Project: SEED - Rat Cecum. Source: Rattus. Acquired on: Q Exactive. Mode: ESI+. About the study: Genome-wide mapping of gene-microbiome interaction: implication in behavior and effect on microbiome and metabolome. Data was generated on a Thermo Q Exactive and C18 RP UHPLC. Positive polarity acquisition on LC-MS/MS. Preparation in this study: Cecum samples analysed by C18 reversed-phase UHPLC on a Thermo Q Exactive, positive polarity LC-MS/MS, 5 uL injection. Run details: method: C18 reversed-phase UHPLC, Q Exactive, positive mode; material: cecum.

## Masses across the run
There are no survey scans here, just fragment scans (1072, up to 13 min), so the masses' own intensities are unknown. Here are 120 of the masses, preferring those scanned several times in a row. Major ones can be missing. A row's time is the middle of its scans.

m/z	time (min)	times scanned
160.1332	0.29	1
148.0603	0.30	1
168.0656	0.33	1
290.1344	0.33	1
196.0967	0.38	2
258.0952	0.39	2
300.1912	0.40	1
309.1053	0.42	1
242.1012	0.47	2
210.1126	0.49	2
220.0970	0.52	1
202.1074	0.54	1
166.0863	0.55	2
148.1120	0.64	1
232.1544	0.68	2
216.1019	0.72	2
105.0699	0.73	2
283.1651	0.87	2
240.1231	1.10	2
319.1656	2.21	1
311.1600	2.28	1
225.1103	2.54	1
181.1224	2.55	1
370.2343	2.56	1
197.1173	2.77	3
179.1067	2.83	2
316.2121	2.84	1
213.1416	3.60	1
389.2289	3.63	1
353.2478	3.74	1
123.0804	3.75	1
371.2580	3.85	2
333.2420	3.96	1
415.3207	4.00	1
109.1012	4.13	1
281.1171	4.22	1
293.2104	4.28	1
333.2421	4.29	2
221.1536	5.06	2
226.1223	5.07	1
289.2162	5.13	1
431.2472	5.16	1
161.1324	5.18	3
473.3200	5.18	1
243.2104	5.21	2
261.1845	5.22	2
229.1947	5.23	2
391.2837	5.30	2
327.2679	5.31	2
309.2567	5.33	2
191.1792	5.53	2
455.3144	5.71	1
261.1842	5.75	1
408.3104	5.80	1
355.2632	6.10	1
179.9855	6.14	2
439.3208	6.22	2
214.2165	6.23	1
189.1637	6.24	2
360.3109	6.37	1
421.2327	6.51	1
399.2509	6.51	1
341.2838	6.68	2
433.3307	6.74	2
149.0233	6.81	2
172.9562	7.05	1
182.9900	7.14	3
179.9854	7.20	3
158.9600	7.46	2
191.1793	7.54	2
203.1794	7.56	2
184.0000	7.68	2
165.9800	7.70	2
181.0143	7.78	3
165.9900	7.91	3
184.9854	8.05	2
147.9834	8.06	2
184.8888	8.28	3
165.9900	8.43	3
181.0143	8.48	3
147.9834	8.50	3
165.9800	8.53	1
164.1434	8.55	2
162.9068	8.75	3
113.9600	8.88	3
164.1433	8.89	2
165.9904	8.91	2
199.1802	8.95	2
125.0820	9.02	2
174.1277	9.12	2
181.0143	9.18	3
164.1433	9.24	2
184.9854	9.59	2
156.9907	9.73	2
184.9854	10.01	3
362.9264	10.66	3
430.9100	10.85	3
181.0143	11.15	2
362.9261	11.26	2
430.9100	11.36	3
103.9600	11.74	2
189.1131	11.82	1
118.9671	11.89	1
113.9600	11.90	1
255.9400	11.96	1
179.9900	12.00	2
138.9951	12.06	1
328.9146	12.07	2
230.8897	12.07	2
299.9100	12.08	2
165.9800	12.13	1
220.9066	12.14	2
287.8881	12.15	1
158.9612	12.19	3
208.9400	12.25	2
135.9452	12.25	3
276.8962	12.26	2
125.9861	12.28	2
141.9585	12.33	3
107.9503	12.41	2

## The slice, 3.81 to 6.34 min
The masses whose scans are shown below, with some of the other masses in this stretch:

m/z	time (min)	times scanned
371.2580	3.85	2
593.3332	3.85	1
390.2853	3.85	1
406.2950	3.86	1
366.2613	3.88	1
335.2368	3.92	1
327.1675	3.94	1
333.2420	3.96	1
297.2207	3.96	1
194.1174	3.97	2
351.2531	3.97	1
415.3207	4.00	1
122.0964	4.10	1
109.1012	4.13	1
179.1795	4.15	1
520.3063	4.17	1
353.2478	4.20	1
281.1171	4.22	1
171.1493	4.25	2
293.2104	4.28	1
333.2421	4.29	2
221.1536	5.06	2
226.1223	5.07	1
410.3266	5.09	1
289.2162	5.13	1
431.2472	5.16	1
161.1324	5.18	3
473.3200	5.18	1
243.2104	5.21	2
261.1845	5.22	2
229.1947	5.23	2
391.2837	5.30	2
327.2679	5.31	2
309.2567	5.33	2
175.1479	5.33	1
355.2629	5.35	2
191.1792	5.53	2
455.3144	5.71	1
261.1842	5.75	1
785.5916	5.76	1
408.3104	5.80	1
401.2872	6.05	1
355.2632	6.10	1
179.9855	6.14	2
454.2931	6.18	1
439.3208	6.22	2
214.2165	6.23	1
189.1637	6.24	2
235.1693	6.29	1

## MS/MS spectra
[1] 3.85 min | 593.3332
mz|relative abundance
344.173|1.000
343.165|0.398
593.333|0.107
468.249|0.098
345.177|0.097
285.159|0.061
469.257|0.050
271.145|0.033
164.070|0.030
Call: Likely formula C33H44N4O6 ([M+H]+, ion C33H45N4O6+). Class: Tetrapyrroles and derivatives.
Ranked candidates for C33H44N4O6 [M+H]+:
  0.16 CCC1=C(C)C(Cc2[nH]c(C=C3N=C(CC4NC(=O)C(C)C4CC)C(C)=C3CCC(=O)O)c(CCC(=O)O)c2C)NC1=O (in silico)
  0.84 other
Peak formulas, by exact mass:
  285.159 C17H21N2O2+
  343.165 C19H23N2O4+
  344.173 C19H24N2O4+•
  468.249 C26H34N3O5+
  593.333 precursor

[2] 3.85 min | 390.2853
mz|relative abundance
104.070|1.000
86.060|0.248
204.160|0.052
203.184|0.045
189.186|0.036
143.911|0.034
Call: Low-mass fragments fit 104.070 C4H10NO2+, 86.060 C4H8NO+. Ranked ion formulas (unconfirmed): C20H40NO6+, score 0.48.

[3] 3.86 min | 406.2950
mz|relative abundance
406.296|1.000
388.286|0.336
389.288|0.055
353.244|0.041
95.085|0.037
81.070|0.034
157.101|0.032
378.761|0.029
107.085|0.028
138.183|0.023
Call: Likely formula C24H39NO4 ([M+H]+, ion C24H40NO4+).
Ranked candidates for C24H39NO4 [M+H]+:
  0.14 CC(CCC(=O)O)C1CCC2C3NC(=O)CC4CC(O)CCC4(C)C3CCC12C
  0.10 CC(CCC(=O)O)C1CCC2C3C(=NO)CC4CC(O)CCC4(C)C3CCC12C
  0.04 CC(CCC(=O)O)C1CCC2C3CCC4CC(O)CCC4(C)C3CC(=O)NC12C
  0.72 other
Peak formulas, by exact mass:
  81.070 C6H9+
  95.085 C7H11+
  107.085 C8H11+
  157.101 C12H13+
  388.286 C24H38NO3+
  406.296 precursor

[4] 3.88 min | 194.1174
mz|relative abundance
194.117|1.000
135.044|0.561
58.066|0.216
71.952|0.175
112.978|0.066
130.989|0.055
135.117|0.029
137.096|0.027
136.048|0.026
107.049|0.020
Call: Likely formula C11H16NO2 ([M]+, ion C11H16NO2+).
Ranked candidates for C11H16NO2 [M]+:
  0.48 (4-carboxyphenyl)methyl-trimethylazanium, C[N+](C)(C)Cc1ccc(C(=O)O)cc1
  0.03 (3-carboxyphenyl)methyl-trimethylazanium, C[N+](C)(C)Cc1cccc(C(=O)O)c1
  0.49 other
Peak formulas, by exact mass:
  58.066 C3H8N+
  135.044 C8H7O2+
  135.117 C10H15+
  137.096 C9H13O+
  194.117 precursor

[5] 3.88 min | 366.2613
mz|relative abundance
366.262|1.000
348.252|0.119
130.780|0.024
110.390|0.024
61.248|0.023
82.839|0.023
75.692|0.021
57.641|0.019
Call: Tentative composition C19H37NNaO4+. This scan alone may not settle the call.

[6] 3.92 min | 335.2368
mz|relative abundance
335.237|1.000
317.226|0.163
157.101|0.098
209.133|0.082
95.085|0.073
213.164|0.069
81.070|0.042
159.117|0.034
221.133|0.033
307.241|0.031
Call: Ion formula C24H31O+; adduct and structure open. Possibly formed in the source.
Peak formulas, by exact mass:
  81.070 C6H9+
  95.085 C7H11+
  157.101 C12H13+
  159.117 C12H15+
  209.133 C16H17+
  213.164 C16H21+
  221.133 C17H17+
  307.241 C23H31+
  317.226 C24H29+
  335.237 precursor

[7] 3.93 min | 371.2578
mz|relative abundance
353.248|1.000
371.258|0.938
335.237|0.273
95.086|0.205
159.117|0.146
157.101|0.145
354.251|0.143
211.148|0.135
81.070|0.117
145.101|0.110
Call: Ion formula C24H35O3+; adduct and structure open. Class: Steroids and steroid derivatives.
Peak formulas, by exact mass:
  81.070 C6H9+
  95.086 C7H11+
  145.101 C11H13+
  157.101 C12H13+
  159.117 C12H15+
  211.148 C16H19+
  335.237 C24H31O+
  353.248 C24H33O2+
  371.258 precursor

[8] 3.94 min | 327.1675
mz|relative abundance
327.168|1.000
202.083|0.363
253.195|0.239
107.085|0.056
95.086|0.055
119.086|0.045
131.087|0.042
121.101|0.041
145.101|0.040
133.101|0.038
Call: Likely formula C17H24N2O3 ([M+Na]+, ion C17H24N2NaO3+). This scan alone may not settle the call.
Peak formulas, by exact mass:
  95.086 C7H11+
  107.085 C8H11+
  119.086 C9H11+
  121.101 C9H13+
  131.087 C10H11+
  133.101 C10H13+
  145.101 C11H13+
  202.083 C10H13NNaO2+
  327.168 precursor

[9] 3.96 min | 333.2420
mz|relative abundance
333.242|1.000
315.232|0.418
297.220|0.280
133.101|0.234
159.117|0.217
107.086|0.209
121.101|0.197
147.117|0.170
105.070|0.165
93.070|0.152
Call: Likely formula C21H32O3 ([M+H]+, ion C21H33O3+).
Peak formulas, by exact mass:
  93.070 C7H9+
  105.070 C8H9+
  107.086 C8H11+
  121.101 C9H13+
  133.101 C10H13+
  147.117 C11H15+
  159.117 C12H15+
  315.232 C21H31O2+
  333.242 precursor

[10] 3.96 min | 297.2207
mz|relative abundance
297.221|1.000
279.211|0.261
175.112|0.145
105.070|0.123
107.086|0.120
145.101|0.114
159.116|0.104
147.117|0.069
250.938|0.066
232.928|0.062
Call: Elutes with scan 9, and the two masses fit one molecule, C21H32O3, as [M+H]+ there and [M+H-2H2O]+ here. So this ion is probably C21H29O+.
Ranked candidates:
  0.26 Alfaxalone, CC(=O)C1CCC2C3CCC4CC(O)CCC4(C)C3C(=O)CC12C as [M+H-2H2O]+
  0.18 CC(O)C1CCC2C3=CC=C4CC(O)CC(O)C4(C)C3CCC21C as [M+H-2H2O]+
  0.09 CC(O)C1=CCC2C3CC=C4C(O)C(O)CCC4(C)C3CCC12C as [M+H-2H2O]+
  0.08 16-Dehydropregnenolone, CC(=O)C1=CCC2C3CC=C4CC(O)CCC4(C)C3CCC12C as [M+H-H2O]+
  0.06 CC(=O)C1CCC2C3=CC=C4C=CCCC4(C)C3CCC12C as [M+H]+
  0.33 other
Peak formulas, by exact mass:
  105.070 C8H9+
  107.086 C8H11+
  145.101 C11H13+
  147.117 C11H15+
  159.116 C12H15+
  175.112 C12H15O+
  279.211 C21H27+
  297.221 precursor

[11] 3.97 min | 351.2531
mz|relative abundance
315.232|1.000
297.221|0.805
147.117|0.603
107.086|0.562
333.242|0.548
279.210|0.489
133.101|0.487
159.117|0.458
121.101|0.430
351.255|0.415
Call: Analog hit: aphidicolin | CC1(CO)C(O)CCC2(C)C1CCC1CC3CC12CCC3(O)CO | [M+H-H2O]+ | delta +30.0106 | +CH2O. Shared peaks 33, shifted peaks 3. Ion formula C21H35O4+. The formula is firmer than the structure.
Peak formulas, by exact mass:
  107.086 C8H11+
  121.101 C9H13+
  133.101 C10H13+
  147.117 C11H15+
  159.117 C12H15+
  297.221 C21H29O+
  315.232 C21H31O2+
  333.242 C21H33O3+
  351.255 precursor

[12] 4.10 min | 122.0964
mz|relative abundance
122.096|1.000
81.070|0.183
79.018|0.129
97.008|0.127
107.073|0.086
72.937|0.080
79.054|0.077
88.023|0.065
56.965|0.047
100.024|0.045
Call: Ion formula C8H12N+; adduct and structure open.

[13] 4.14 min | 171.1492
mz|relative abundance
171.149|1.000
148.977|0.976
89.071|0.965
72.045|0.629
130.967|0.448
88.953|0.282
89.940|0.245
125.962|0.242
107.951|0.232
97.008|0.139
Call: Tentative composition C9H19N2O+.

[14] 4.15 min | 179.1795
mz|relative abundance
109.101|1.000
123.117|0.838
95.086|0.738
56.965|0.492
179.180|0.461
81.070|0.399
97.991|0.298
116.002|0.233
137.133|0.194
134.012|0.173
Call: Mass differences fit C3H6 to 137.133, C4H8 to 123.117. Ranked ion formulas (unconfirmed): C13H23+, score 0.78. Under C13H23+: fragments: 137.133 C10H17+, 123.117 C9H15+, 109.101 C8H13+, 95.086 C7H11+, 81.070 C6H9+.

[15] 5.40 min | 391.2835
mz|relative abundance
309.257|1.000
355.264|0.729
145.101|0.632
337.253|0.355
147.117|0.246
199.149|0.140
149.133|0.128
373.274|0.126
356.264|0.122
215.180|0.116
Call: Tentative: 12-Ketolithocholic acid (C24H38O4, [M+H]+), CC(CCC(=O)O)C1CCC2C3CCC4CC(O)CCC4(C)C3CC(=O)C12C, or a close isomer. Class: Lipids and lipid-like molecules / Steroids and steroid derivatives.
Peak formulas, by exact mass:
  145.101 C11H13+
  147.117 C11H15+
  149.133 C11H17+
  199.149 C15H19+
  215.180 C16H23+
  309.257 C23H33+
  337.253 C24H33O+
  355.264 C24H35O2+
  373.274 C24H37O3+

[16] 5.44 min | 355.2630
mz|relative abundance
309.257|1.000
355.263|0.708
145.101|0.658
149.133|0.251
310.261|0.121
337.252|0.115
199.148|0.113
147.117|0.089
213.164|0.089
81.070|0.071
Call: Appears at about the same time as scan 15, and the two masses fit one molecule, C24H38O4, as [M+H]+ there and [M+H-2H2O]+ here. The ion is then C24H35O2+.
Peak formulas, by exact mass:
  81.070 C6H9+
  145.101 C11H13+
  147.117 C11H15+
  149.133 C11H17+
  199.148 C15H19+
  213.164 C16H21+
  309.257 C23H33+
  337.252 C24H33O+
  355.263 precursor

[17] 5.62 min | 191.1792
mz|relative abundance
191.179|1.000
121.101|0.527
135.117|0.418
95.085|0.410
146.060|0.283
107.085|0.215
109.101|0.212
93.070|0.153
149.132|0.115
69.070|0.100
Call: Ion formula C14H23+; adduct and structure open.
Peak formulas, by exact mass:
  69.070 C5H9+
  93.070 C7H9+
  95.085 C7H11+
  107.085 C8H11+
  109.101 C8H13+
  121.101 C9H13+
  135.117 C10H15+
  149.132 C11H17+
  191.179 precursor

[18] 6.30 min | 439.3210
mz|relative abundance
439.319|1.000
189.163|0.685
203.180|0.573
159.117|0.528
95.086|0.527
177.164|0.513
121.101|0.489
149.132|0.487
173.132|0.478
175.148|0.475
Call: Ion formula C29H43O3+; adduct and structure open.
Peak formulas, by exact mass:
  95.086 C7H11+
  121.101 C9H13+
  149.132 C11H17+
  159.117 C12H15+
  173.132 C13H17+
  175.148 C13H19+
  177.164 C13H21+
  189.163 C14H21+
  203.180 C15H23+
  439.319 precursor

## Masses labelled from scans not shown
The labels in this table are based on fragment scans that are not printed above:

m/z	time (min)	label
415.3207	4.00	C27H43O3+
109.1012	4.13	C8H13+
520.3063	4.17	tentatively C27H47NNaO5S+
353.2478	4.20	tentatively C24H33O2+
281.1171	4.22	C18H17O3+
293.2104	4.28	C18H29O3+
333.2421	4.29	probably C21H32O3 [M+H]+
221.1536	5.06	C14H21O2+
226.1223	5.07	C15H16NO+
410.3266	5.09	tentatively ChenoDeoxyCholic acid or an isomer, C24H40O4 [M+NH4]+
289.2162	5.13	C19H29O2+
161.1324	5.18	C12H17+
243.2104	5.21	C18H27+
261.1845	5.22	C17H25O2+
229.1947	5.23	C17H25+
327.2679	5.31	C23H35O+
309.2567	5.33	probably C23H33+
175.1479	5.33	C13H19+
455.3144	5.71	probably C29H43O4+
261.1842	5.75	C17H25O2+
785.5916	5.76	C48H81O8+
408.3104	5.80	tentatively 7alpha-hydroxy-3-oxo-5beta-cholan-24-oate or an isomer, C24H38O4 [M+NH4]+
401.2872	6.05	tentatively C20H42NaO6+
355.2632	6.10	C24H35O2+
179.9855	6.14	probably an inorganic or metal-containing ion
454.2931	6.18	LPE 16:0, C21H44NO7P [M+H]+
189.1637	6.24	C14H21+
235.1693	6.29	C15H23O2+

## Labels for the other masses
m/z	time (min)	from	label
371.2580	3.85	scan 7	C24H35O3+
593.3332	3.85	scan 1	probably C33H44N4O6 [M+H]+
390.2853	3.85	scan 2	not assigned
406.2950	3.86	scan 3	probably C24H39NO4 [M+H]+
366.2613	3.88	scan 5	tentatively C19H37NNaO4+
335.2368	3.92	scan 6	C24H31O+
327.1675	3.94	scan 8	probably C17H24N2O3 [M+Na]+
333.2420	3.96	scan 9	probably C21H32O3 [M+H]+
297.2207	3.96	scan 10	C21H29O+
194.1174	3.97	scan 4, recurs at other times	probably C11H16NO2 [M]+ (perhaps background, or a peak's tail)
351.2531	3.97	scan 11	C21H35O4+
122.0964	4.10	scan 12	probably C8H12N+
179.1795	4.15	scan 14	not assigned
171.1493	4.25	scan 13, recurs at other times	tentatively C9H19N2O+ (perhaps background, or a peak's tail)
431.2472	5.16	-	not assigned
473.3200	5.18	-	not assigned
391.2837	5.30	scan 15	tentatively 12-Ketolithocholic acid or an isomer, C24H38O4 [M+H]+
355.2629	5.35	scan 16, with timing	probably [M+H-2H2O]+ of the molecule that gives 391.2837 (tentatively 12-Ketolithocholic acid or an isomer)
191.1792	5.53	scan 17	C14H23+
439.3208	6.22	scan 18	C29H43O3+
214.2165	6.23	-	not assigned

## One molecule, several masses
- At 5.30 min, 2 masses probably come from one molecule, tentatively 12-Ketolithocholic acid or an isomer (C24H38O4): 391.2837 [M+H]+ and 355.2629 [M+H-2H2O]+.